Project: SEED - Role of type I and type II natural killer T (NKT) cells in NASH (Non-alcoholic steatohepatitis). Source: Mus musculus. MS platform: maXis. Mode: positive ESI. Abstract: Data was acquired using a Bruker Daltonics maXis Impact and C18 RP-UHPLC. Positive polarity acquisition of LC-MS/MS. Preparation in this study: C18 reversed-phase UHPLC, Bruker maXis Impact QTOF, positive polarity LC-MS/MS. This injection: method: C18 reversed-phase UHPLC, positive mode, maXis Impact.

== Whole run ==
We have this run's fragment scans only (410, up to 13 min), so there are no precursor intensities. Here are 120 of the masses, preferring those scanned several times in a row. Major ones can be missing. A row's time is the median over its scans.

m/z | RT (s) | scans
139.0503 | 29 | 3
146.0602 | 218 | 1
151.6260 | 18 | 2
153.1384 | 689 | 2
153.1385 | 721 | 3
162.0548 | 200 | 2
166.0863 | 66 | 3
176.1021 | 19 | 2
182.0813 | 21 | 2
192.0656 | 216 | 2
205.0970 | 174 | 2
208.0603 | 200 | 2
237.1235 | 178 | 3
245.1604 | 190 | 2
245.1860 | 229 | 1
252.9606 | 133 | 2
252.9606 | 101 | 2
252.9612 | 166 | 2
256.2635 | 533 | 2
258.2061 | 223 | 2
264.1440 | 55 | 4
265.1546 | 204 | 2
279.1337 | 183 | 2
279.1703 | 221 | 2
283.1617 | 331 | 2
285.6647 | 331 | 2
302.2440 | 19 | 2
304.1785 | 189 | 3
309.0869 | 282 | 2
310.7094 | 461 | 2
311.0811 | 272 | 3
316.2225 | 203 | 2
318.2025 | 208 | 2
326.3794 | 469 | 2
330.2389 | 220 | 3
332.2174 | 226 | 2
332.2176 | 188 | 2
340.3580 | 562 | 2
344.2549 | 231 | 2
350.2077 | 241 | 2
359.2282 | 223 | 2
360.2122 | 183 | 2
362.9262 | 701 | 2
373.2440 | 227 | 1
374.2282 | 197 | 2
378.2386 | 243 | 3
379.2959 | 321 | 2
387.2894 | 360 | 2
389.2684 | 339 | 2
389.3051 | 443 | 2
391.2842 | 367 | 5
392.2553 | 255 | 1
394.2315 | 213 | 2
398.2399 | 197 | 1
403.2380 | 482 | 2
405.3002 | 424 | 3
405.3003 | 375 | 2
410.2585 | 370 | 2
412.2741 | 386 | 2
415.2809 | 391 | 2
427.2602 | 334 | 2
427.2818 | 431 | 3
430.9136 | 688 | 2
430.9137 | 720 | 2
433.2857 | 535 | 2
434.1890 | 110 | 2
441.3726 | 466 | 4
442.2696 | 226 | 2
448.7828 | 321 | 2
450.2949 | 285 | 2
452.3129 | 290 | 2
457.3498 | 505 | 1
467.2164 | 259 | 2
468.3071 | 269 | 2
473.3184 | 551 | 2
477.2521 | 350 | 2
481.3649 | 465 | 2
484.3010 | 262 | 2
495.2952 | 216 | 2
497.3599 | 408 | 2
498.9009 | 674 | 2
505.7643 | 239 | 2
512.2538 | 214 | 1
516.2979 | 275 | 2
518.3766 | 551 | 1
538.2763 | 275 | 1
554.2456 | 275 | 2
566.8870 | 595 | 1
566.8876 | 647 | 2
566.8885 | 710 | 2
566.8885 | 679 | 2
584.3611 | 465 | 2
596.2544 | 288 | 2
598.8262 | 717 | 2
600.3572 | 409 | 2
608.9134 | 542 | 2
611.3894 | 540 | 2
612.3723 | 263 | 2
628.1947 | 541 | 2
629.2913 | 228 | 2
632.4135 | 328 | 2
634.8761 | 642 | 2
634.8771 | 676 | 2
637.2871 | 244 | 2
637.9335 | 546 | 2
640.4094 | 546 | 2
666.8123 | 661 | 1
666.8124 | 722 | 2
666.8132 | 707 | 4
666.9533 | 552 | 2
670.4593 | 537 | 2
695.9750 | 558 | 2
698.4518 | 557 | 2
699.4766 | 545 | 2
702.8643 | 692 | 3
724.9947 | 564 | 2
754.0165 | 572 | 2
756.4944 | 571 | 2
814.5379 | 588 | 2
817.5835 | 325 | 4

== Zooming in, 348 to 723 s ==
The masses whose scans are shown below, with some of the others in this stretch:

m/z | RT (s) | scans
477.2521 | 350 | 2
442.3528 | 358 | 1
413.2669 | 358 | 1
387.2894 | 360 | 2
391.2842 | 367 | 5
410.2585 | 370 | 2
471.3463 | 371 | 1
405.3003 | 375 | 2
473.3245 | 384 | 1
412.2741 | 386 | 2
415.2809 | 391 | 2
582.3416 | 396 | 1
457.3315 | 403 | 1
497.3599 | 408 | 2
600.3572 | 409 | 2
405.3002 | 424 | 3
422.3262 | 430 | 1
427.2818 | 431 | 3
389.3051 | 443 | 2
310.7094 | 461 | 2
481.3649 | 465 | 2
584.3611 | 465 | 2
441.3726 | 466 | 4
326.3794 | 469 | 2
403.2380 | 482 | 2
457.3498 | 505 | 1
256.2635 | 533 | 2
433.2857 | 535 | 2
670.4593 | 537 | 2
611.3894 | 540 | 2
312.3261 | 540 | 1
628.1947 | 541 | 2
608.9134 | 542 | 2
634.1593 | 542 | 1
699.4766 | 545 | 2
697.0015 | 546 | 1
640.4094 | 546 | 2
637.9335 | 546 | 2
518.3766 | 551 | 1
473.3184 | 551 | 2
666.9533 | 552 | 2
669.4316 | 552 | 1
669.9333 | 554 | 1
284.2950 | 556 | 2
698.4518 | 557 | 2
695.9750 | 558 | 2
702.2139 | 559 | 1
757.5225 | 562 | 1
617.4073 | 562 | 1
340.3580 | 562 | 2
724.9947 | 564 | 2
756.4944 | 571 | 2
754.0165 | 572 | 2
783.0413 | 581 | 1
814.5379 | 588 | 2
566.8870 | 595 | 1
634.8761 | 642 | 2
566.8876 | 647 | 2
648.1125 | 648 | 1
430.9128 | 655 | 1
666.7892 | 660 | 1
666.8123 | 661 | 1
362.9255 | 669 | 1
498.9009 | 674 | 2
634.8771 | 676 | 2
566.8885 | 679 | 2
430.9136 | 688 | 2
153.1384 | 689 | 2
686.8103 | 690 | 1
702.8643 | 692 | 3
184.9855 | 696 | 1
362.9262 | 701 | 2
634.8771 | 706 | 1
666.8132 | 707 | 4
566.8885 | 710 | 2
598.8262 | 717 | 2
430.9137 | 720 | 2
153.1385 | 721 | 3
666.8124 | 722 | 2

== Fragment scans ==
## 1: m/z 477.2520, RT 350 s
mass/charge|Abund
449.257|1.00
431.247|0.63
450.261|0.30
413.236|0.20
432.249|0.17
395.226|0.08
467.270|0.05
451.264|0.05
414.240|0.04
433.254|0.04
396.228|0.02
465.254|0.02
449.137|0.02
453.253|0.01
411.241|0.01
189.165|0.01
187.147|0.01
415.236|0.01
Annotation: Mass differences fit CO to 449.257, CH2O2 to 431.247, CH2O2 + H2O to 413.236. Tentative formulas, best first: C24H37N4O4S+ 0.11. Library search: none.

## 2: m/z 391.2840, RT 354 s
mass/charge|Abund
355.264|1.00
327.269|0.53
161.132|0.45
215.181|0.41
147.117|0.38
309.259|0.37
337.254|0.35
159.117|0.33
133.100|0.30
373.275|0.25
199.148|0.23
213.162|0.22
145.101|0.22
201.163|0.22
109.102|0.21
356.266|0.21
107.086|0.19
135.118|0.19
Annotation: Putatively 12-Ketolithocholic acid (C24H38O4, [M+H]+): CC(CCC(=O)O)C1CCC2C3CCC4CC(O)CCC4(C)C3CC(=O)C12C.
Peak assignments: 373.275: C24H37O3+; 355.264: C24H35O2+; 337.254: C24H33O+; 327.269: C23H35O+; 201.163: C15H21+; 199.148: C15H19+; 161.132: C12H17+; 159.117: C12H15+; 147.117: C11H15+; 145.101: C11H13+; 109.102: C8H13+; 107.086: C8H11+

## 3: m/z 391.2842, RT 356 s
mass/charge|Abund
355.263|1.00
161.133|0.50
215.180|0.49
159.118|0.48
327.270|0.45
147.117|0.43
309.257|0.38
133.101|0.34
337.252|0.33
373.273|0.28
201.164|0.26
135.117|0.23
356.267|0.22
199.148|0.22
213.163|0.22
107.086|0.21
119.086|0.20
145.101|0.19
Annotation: Likely formula C24H38O4 ([M+H]+, ion C24H39O4+). Confidence 0.78.
Ranked candidates: CC(CCC(=O)O)C1CCC2C3CC(=O)C4CC(O)CCC4(C)C3CCC12C as [M+H]+: 16%; 3beta,7beta-Dihydroxychol-5-en-24-oic Acid, CC(CCC(=O)O)C1CCC2C3C(O)C=C4CC(O)CCC4(C)C3CCC12C as [M+H]+: 6%; Muricholic acid, CC(CCC(=O)O)C1CCC2C3C(O)C(O)C4CC(O)CCC4(C)C3CCC12C as [M+H-H2O]+: 4%; 12alpha-hydroxy-3-oxo-5beta-cholan-24-oate, CC(CCC(=O)O)C1CCC2C3CCC4CC(=O)CCC4(C)C3CC(O)C12C as [M+H]+: 4%; none of these: 70%
Peak assignments: 373.273: C24H37O3+; 355.263: C24H35O2+; 337.252: C24H33O+; 327.270: C23H35O+; 309.257: C23H33+; 215.180: C16H23+; 201.164: C15H21+; 199.148: C15H19+; 161.133: C12H17+; 159.118: C12H15+; 147.117: C11H15+; 145.101: C11H13+; 135.117: C10H15+; 133.101: C10H13+; 119.086: C9H11+; 107.086: C8H11+

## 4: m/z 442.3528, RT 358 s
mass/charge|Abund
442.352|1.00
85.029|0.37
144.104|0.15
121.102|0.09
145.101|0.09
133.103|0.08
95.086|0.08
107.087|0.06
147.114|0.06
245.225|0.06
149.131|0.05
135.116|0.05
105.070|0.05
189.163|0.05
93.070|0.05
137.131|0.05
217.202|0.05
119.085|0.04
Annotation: Ion formula probably C25H48NO5+. A better scan would help confirm this. Confidence 0.73.
Peak assignments: 442.352: C25H48NO5+ (precursor); 189.163: C14H21+; 145.101: C11H13+; 121.102: C9H13+; 119.085: C9H11+; 105.070: C8H9+; 95.086: C7H11+; 93.070: C7H9+; 85.029: C4H5O2+

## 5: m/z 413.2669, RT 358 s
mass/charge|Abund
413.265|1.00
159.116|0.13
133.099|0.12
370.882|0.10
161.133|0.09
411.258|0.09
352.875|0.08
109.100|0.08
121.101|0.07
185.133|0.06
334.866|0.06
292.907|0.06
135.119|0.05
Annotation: [M+Na]+ of C24H38O4; probably 7alpha-hydroxy-3-oxo-5beta-cholan-24-oate, CC(CCC(=O)O)C1CCC2C3C(O)CC4CC(=O)CCC4(C)C3CCC12C or a near isomer. A better scan would help confirm this. Confidence 0.81.
Ranked candidates for C24H38O4 [M+Na]+: 7alpha-hydroxy-3-oxo-5beta-cholan-24-oate, CC(CCC(=O)O)C1CCC2C3C(O)CC4CC(=O)CCC4(C)C3CCC12C: 42%; Apocholic acid, CC(CCC(=O)O)C1CCC2=C3CCC4CC(O)CCC4(C)C3CC(O)C21C: 22%; 3beta,6beta-Dihydroxychol-4-en-24-oic Acid, CC(CCC(=O)O)C1CCC2C3CC(O)C4=CC(O)CCC4(C)C3CCC12C: 9%; 3beta,19-Dihydroxychol-5-en-24-oic Acid, CC(CCC(=O)O)C1CCC2C3CC=C4CC(O)CCC4(CO)C3CCC12C: 3%; none of these: 24%
Peak assignments: 185.133: C14H17+; 161.133: C12H17+; 159.116: C12H15+; 121.101: C9H13+; 109.100: C8H13+

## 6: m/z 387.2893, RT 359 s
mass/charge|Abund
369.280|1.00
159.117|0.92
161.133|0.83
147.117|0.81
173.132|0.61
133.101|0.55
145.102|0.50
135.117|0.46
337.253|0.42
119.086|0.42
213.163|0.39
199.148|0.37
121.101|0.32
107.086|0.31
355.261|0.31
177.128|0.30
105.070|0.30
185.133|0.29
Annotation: [M+H-2H2O]+ of C25H42O5; probably COC(=O)CCC(C)C1CCC2C3C(O)C(O)C4CC(O)CCC4(C)C3CCC12C or a near isomer. Confidence 0.84.
Ranked candidates: COC(=O)CCC(C)C1CCC2C3C(O)C(O)C4CC(O)CCC4(C)C3CCC12C as [M+H-2H2O]+: 23%; COC(=O)CCC(C)C1CCC2C3C(O)CC4(O)CC(O)CCC4(C)C3CCC12C as [M+H-2H2O]+: 8%; COC(=O)CCC(C)C1CCC2C3CC(=O)C4CC(O)CCC4(C)C3CCC12C as [M+H-H2O]+: 4%; none of these: 65%
Peak assignments: 369.280: C25H37O2+; 337.253: C24H33O+; 213.163: C16H21+; 199.148: C15H19+; 185.133: C14H17+; 177.128: C12H17O+; 173.132: C13H17+; 161.133: C12H17+; 159.117: C12H15+; 147.117: C11H15+; 145.102: C11H13+; 135.117: C10H15+; 133.101: C10H13+; 121.101: C9H13+; 119.086: C9H11+; 107.086: C8H11+; 105.070: C8H9+

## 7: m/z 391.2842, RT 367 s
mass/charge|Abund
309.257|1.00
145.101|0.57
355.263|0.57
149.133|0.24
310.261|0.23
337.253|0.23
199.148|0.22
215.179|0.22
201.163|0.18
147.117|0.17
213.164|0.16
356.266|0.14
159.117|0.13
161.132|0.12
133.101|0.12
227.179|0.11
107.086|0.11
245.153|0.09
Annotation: [M+H]+ of 12-Ketolithocholic acid (C24H38O4); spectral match. CC(CCC(=O)O)C1CCC2C3CCC4CC(O)CCC4(C)C3CC(=O)C12C.
Peak assignments: 355.263: C24H35O2+; 337.253: C24H33O+; 309.257: C23H33+; 245.153: C16H21O2+; 227.179: C17H23+; 215.179: C16H23+; 213.164: C16H21+; 201.163: C15H21+; 199.148: C15H19+; 161.132: C12H17+; 159.117: C12H15+; 149.133: C11H17+; 147.117: C11H15+; 145.101: C11H13+; 133.101: C10H13+; 107.086: C8H11+

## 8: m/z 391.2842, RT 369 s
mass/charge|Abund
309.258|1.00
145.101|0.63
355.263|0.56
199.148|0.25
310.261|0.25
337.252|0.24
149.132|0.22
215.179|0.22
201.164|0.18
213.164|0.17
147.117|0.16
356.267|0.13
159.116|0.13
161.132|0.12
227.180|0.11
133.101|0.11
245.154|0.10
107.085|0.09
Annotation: Level 2: 12-Ketolithocholic acid | C24H38O4 | [M+H]+ | CC(CCC(=O)O)C1CCC2C3CCC4CC(O)CCC4(C)C3CC(=O)C12C.
Peak assignments: 355.263: C24H35O2+; 337.252: C24H33O+; 309.258: C23H33+; 245.154: C16H21O2+; 227.180: C17H23+; 215.179: C16H23+; 213.164: C16H21+; 201.164: C15H21+; 199.148: C15H19+; 161.132: C12H17+; 159.116: C12H15+; 149.132: C11H17+; 147.117: C11H15+; 145.101: C11H13+; 133.101: C10H13+; 107.085: C8H11+

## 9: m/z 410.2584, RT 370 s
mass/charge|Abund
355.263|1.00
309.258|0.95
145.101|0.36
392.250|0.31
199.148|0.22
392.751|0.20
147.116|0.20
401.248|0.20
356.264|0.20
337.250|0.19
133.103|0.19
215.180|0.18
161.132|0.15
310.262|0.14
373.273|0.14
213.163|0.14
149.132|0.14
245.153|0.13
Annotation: Tentative formulas, best first: C25H33FN3O+ 0.60. Top candidate: [M+H]+ of C25H32FN3O. Under C25H33FN3O+: assigned ions: 392.250 C25H31FN3+, 309.258 C23H33+, 199.148 C15H19+, 161.132 C12H17+, 149.132 C11H17+, 133.103 C7H14FO+. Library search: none.

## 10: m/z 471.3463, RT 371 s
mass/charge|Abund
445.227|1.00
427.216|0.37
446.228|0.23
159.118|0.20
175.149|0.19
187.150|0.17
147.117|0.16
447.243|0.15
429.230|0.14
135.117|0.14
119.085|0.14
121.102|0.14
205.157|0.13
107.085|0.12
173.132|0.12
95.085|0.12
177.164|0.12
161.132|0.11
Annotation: Ion formula probably C30H47O4+. A better scan would help confirm this. Much of the strong signal is not assigned to this ion.

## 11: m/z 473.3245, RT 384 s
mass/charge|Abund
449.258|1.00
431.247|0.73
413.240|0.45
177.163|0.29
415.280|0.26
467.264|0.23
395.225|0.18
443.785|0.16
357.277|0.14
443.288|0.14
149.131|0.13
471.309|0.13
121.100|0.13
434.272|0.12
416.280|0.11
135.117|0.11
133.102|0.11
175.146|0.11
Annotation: Ion formula probably C29H45O5+. A better scan would help confirm this. Much of the strong signal is not assigned to this ion.

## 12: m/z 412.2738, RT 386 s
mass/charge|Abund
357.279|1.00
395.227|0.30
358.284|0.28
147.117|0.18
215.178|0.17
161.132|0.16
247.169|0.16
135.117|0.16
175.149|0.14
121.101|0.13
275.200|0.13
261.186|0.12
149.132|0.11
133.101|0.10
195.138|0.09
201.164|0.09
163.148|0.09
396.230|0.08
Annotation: Small ions: 163.148 C12H19+, 149.132 C11H17+, 147.117 C11H15+, 135.117 C10H15+, 133.101 C10H13+, 121.101 C9H13+. No confident formula. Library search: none.

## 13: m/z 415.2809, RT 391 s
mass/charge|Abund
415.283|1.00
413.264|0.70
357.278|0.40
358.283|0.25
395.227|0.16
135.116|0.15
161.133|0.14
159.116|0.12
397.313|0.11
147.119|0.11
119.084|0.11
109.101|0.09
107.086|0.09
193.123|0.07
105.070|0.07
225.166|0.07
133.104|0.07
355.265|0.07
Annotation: The ion is C24H40NaO4+.

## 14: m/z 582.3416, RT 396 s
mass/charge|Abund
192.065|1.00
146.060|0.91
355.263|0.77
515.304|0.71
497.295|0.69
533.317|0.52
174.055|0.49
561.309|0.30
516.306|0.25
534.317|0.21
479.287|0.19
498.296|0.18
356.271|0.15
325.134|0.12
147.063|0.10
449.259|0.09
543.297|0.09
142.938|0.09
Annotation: Likely formula C34H47NO7 ([M+H]+, ion C34H48NO7+). Confidence 0.93.
Ranked candidates for C34H47NO7 [M+H]+: CC(CCC(=O)O)C1CCC2C3C(O)CC4CC(OC(=O)CC5C(=O)Nc6ccccc65)CCC4(C)C3CC(O)C12C (in silico): 22%; none of these: 78%
Peak assignments: 515.304: C33H41NO4+•; 479.287: C26H41NO7+•; 356.271: C24H36O2+•; 355.263: C24H35O2+; 192.065: C10H10NO3+; 174.055: C10H8NO2+; 146.060: C9H8NO+

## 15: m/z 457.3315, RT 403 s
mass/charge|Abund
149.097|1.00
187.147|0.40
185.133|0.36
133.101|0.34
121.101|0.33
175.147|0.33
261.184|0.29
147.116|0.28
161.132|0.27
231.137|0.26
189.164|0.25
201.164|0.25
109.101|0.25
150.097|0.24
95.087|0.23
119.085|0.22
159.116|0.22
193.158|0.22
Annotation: Likely formula C29H44O4 ([M+H]+, ion C29H45O4+). Confidence 0.84.
Ranked candidates for C29H44O4 [M+H]+: 30-Norhederagenin, C=C1CCC2(C(=O)O)CCC3(C)C(=CCC4C5(C)CCC(O)C(C)(CO)C5CCC43C)C2C1: 9%; CC(C)=CCCC1=C2C(CC3(C)C2CC(O)C2C4(C)CCC(O)C(C)C4CCC23C)OC1=O: 4%; none of these: 87%
Peak assignments: 231.137: C15H19O2+; 201.164: C15H21+; 193.158: C13H21O+; 189.164: C14H21+; 187.147: C14H19+; 185.133: C14H17+; 175.147: C13H19+; 159.116: C12H15+; 149.097: C10H13O+; 133.101: C10H13+; 121.101: C9H13+; 119.085: C9H11+; 109.101: C8H13+

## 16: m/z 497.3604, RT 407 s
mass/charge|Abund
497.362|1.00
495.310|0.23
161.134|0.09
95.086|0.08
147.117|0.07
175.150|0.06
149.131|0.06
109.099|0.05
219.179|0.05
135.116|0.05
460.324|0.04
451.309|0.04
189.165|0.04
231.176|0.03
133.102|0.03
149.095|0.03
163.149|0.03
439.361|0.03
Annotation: Small ions: 147.117 C11H15+, 133.102 C10H13+, 95.086 C7H11+. No confident formula. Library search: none.

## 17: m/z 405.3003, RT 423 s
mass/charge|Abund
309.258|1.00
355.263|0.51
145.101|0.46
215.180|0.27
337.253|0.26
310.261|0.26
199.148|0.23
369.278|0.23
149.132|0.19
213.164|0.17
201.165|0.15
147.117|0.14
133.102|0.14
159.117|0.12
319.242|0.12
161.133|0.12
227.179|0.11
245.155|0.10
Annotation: [M+H]+, C25H40O4, COC(=O)CCC(C)C1CCC2C3CCC4CC(O)CCC4(C)C3CC(=O)C12C, methyl (3alpha)-3-hydroxy-12-oxocholan-24-oate [level 2].
Peak assignments: 369.278: C25H37O2+; 355.263: C24H35O2+; 337.253: C24H33O+; 319.242: C24H31+; 309.258: C23H33+; 245.155: C16H21O2+; 227.179: C17H23+; 215.180: C16H23+; 213.164: C16H21+; 201.165: C15H21+; 199.148: C15H19+; 161.133: C12H17+; 159.117: C12H15+; 149.132: C11H17+; 147.117: C11H15+; 145.101: C11H13+; 133.102: C10H13+

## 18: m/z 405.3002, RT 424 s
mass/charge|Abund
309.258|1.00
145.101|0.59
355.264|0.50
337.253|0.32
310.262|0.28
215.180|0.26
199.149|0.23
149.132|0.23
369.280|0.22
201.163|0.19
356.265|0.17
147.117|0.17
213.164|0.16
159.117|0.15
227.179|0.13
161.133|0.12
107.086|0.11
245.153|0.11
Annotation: Neutral formula C25H40O4 ([M+H]+); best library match methyl (3alpha)-3-hydroxy-12-oxocholan-24-oate, SMILES C(C)(CCC(=O)OC)C1CCC2C3CCC4CC(O)CCC4(C)C3CC(=O)C12C.
Peak assignments: 369.280: C25H37O2+; 355.264: C24H35O2+; 337.253: C24H33O+; 309.258: C23H33+; 227.179: C17H23+; 215.180: C16H23+; 213.164: C16H21+; 199.149: C15H19+; 161.133: C12H17+; 159.117: C12H15+; 149.132: C11H17+; 147.117: C11H15+; 145.101: C11H13+; 107.086: C8H11+

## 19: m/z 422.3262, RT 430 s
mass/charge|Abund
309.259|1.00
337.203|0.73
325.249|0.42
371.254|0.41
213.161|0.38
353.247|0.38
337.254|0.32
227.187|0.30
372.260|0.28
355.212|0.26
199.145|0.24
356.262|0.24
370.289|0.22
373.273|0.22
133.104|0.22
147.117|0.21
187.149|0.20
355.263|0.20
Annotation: Ion formula probably C25H44NO4+.

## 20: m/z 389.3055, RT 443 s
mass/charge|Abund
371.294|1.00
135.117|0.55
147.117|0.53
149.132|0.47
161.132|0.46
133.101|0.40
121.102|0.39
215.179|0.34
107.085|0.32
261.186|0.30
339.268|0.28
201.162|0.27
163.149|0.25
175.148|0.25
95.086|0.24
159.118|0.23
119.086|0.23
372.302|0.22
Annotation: The ion is C25H41O3+. Confidence 1.00. Class: Steroids and steroid derivatives.
Ranked candidates for C25H42O4 [M+H-H2O]+: Methyl Deoxycholate, COC(=O)CCC(C)C1CCC2C3CCC4CC(O)CCC4(C)C3CC(O)C12C: 23%; COC1CCC2(C)C(CCC3C2CC(O)C2(C)C(C(C)CCC(=O)O)CCC32)C1: 3%; none of these: 74%
Peak assignments: 372.302: C25H40O2+•; 371.294: C25H39O2+; 339.268: C24H35O+; 261.186: C17H25O2+; 215.179: C16H23+; 175.148: C13H19+; 163.149: C12H19+; 161.132: C12H17+; 159.118: C12H15+; 149.132: C11H17+; 147.117: C11H15+; 135.117: C10H15+; 133.101: C10H13+; 121.102: C9H13+; 119.086: C9H11+; 107.085: C8H11+; 95.086: C7H11+

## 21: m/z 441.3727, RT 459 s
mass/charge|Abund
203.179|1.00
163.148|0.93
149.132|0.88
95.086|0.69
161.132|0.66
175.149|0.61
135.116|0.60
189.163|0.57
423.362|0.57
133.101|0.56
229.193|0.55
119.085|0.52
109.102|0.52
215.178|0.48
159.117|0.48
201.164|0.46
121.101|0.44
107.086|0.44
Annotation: The ion is C30H49O2+. Confidence 1.00.
Peak assignments: 423.362: C30H47O+; 203.179: C15H23+; 201.164: C15H21+; 175.149: C13H19+; 163.148: C12H19+; 161.132: C12H17+; 159.117: C12H15+; 149.132: C11H17+; 135.116: C10H15+; 133.101: C10H13+; 121.101: C9H13+; 119.085: C9H11+; 109.102: C8H13+; 107.086: C8H11+; 95.086: C7H11+

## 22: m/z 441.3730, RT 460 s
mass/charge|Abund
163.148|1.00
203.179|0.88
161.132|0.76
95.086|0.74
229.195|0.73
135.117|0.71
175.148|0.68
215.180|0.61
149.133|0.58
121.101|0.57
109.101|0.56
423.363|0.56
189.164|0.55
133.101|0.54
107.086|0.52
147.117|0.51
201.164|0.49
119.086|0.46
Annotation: Neutral formula C30H48O2 ([M+H]+); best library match Soyaspongenol C, SMILES C(O)C1(C)C(O)CCC2(C)C1CCC1(C)C2CC=C2C3CC(C)(C)C=CC3(C)CCC21C.
Peak assignments: 423.363: C30H47O+; 229.195: C17H25+; 215.180: C16H23+; 203.179: C15H23+; 201.164: C15H21+; 189.164: C14H21+; 175.148: C13H19+; 163.148: C12H19+; 161.132: C12H17+; 149.133: C11H17+; 147.117: C11H15+; 135.117: C10H15+; 133.101: C10H13+; 121.101: C9H13+; 119.086: C9H11+; 109.101: C8H13+; 107.086: C8H11+; 95.086: C7H11+

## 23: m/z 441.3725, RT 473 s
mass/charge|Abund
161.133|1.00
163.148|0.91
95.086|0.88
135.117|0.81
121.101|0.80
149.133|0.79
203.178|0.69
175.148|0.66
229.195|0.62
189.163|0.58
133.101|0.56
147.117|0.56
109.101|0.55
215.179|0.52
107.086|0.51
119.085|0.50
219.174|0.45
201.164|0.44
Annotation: The ion is C30H49O2+. Confidence 1.00.
Peak assignments: 229.195: C17H25+; 219.174: C15H23O+; 215.179: C16H23+; 201.164: C15H21+; 189.163: C14H21+; 175.148: C13H19+; 163.148: C12H19+; 161.133: C12H17+; 149.133: C11H17+; 147.117: C11H15+; 135.117: C10H15+; 133.101: C10H13+; 121.101: C9H13+; 119.085: C9H11+; 109.101: C8H13+; 107.086: C8H11+; 95.086: C7H11+

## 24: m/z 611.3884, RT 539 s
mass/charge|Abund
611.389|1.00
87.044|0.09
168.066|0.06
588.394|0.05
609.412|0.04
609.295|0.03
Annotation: Reads as siloxane background ion. A better scan would help confirm this. Confidence 0.93.

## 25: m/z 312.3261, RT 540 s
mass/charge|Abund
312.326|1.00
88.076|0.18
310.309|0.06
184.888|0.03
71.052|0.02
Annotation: The ion is C20H42NO+. Confidence 0.99.
Peak assignments: 312.326: C20H42NO+ (precursor); 88.076: C4H10NO+

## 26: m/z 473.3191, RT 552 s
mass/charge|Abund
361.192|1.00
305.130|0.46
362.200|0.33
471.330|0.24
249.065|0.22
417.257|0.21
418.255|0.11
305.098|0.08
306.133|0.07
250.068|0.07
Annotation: Likely formula C29H45O3P ([M+H]+, ion C29H46O3P+). Confidence 0.94. Class: Benzene and substituted derivatives.
Ranked candidates for C29H45O3P [M+H]+: CC(C)(C)c1ccc(OP(C)(=O)Oc2ccc(C(C)(C)C)cc2C(C)(C)C)c(C(C)(C)C)c1: 25%; bis(2,4-ditert-butylphenyl) methyl phosphite, COP(Oc1ccc(C(C)(C)C)cc1C(C)(C)C)Oc1ccc(C(C)(C)C)cc1C(C)(C)C: 14%; Cc1cc(C(C)(C)C)c(OP(O)Oc2ccc(C(C)(C)C)cc2C(C)(C)C)c(C(C)(C)C)c1: 11%; none of these: 50%
Peak assignments: 417.257: C25H38O3P+; 362.200: C21H31O3P+•; 361.192: C21H30O3P+; 305.130: C17H22O3P+

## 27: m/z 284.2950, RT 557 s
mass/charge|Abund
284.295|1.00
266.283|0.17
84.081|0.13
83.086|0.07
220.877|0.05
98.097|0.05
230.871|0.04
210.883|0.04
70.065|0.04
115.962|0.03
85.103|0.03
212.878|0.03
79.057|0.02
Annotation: Likely formula C18H37NO ([M+H]+, ion C18H38NO+).

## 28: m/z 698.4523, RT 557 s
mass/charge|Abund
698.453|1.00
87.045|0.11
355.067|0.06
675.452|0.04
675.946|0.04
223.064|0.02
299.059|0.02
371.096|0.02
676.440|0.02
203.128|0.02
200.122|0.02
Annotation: Reads as siloxane background ion. A better scan would help confirm this. Confidence 0.93.

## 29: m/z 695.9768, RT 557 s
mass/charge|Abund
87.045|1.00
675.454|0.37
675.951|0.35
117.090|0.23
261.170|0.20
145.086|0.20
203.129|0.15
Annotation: Small ions: 145.086 C7H13O3+, 87.045 C4H7O2+. No confident formula. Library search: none.

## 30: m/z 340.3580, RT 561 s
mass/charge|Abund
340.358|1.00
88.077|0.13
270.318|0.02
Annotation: The ion is C22H46NO+. Confidence 0.99.
Peak assignments: 340.358: C22H46NO+ (precursor); 88.077: C4H10NO+

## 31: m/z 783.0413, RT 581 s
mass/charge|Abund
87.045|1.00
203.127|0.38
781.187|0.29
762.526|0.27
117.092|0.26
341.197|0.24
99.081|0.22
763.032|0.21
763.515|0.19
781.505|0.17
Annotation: Small ions: 99.081 C6H11O+, 87.045 C4H7O2+. No confident formula. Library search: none.

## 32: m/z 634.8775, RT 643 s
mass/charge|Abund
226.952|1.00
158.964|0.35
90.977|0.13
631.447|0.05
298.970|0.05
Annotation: Reads as salt cluster ion. Confidence 0.80.

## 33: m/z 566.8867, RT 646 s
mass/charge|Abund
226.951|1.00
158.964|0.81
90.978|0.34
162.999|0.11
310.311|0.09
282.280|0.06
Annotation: Reads as salt cluster ion. Confidence 0.80.

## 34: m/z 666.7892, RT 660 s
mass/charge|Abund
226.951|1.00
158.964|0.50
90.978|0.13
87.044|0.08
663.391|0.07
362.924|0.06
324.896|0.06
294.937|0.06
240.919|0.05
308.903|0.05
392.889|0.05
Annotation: Reads as inorganic or metal-containing ion. Confidence 0.80.

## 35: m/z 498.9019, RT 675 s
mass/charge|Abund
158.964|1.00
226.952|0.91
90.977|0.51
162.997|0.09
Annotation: Reads as salt cluster ion. Confidence 0.96.

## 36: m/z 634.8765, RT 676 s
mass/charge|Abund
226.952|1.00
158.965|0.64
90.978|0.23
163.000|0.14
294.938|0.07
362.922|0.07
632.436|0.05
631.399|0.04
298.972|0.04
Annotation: Reads as salt cluster ion. Confidence 0.80.

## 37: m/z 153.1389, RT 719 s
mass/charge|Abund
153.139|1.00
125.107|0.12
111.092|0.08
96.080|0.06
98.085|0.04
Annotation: The ion is C9H17N2+. Confidence 1.00. Class: Azepanes.
Peak assignments: 153.139: C9H17N2+ (precursor); 125.107: C7H13N2+; 111.092: C6H11N2+; 96.080: C6H10N+

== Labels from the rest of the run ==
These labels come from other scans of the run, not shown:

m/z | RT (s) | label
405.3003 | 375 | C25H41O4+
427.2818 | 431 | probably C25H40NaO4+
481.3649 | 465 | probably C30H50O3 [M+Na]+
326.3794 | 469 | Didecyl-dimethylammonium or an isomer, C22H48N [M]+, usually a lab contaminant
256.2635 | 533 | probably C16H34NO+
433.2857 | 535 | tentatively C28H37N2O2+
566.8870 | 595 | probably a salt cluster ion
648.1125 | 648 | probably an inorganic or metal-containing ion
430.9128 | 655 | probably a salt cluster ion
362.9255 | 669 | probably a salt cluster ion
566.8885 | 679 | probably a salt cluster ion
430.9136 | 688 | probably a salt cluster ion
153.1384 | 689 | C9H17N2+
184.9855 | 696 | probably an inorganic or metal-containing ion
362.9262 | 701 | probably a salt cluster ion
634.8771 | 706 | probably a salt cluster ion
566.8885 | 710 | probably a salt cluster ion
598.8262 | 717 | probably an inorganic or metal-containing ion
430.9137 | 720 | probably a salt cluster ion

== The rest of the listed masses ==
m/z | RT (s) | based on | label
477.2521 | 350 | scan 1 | not assigned
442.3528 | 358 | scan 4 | tentatively C25H48NO5+
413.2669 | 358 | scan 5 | likely 7alpha-hydroxy-3-oxo-5beta-cholan-24-oate or an isomer, C24H38O4 [M+Na]+
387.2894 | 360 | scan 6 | likely COC(=O)CCC(C)C1CCC2C3C(O)C(O)C4CC(O)CCC4(C)C3CCC12C or an isomer, C25H42O5 [M+H-2H2O]+
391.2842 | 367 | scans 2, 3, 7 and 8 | putatively 12-Ketolithocholic acid, C24H38O4 [M+H]+
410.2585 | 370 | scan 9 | not assigned
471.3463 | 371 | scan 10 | tentatively C30H47O4+ (the spectrum may be mixed)
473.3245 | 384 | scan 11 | tentatively C29H45O5+ (the spectrum may be mixed)
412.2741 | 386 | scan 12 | not assigned
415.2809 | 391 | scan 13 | probably C24H40NaO4+
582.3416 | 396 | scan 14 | probably C34H47NO7 [M+H]+
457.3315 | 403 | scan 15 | probably C29H44O4 [M+H]+
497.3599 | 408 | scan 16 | not assigned
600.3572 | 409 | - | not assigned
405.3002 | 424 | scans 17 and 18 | putatively methyl (3alpha)-3-hydroxy-12-oxocholan-24-oate, C25H40O4 [M+H]+
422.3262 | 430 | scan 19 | tentatively C25H44NO4+
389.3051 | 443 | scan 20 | C25H41O3+
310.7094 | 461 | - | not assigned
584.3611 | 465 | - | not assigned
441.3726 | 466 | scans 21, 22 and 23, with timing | putatively Soyaspongenol C, C30H48O2 [M+H]+, though it may just be [M+H-H2O]+ of the molecule that gives 481.3649 (C30H50O3)
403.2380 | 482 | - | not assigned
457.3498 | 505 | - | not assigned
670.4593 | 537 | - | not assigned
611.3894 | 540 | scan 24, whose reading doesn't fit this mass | not assigned
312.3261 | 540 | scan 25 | C20H42NO+
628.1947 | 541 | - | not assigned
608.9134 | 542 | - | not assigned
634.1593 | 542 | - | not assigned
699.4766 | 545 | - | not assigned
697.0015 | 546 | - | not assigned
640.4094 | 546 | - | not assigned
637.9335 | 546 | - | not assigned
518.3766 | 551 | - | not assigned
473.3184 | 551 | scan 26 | probably C29H45O3P [M+H]+
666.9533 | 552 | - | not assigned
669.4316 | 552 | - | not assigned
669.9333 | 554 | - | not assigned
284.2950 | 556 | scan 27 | probably C18H37NO [M+H]+
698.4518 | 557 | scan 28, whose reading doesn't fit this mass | not assigned
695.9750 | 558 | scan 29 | not assigned
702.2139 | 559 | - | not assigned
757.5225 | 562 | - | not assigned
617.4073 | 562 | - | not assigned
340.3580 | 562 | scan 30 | C22H46NO+
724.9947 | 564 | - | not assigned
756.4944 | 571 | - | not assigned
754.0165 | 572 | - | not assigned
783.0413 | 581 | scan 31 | not assigned
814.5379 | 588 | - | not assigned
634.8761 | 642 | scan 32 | probably a salt cluster ion
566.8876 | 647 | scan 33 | probably a salt cluster ion
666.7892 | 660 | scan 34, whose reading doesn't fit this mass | not assigned
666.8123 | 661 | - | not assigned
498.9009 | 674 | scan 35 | probably a salt cluster ion
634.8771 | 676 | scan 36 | probably a salt cluster ion
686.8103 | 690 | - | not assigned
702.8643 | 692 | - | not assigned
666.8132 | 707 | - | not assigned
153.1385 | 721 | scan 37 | C9H17N2+
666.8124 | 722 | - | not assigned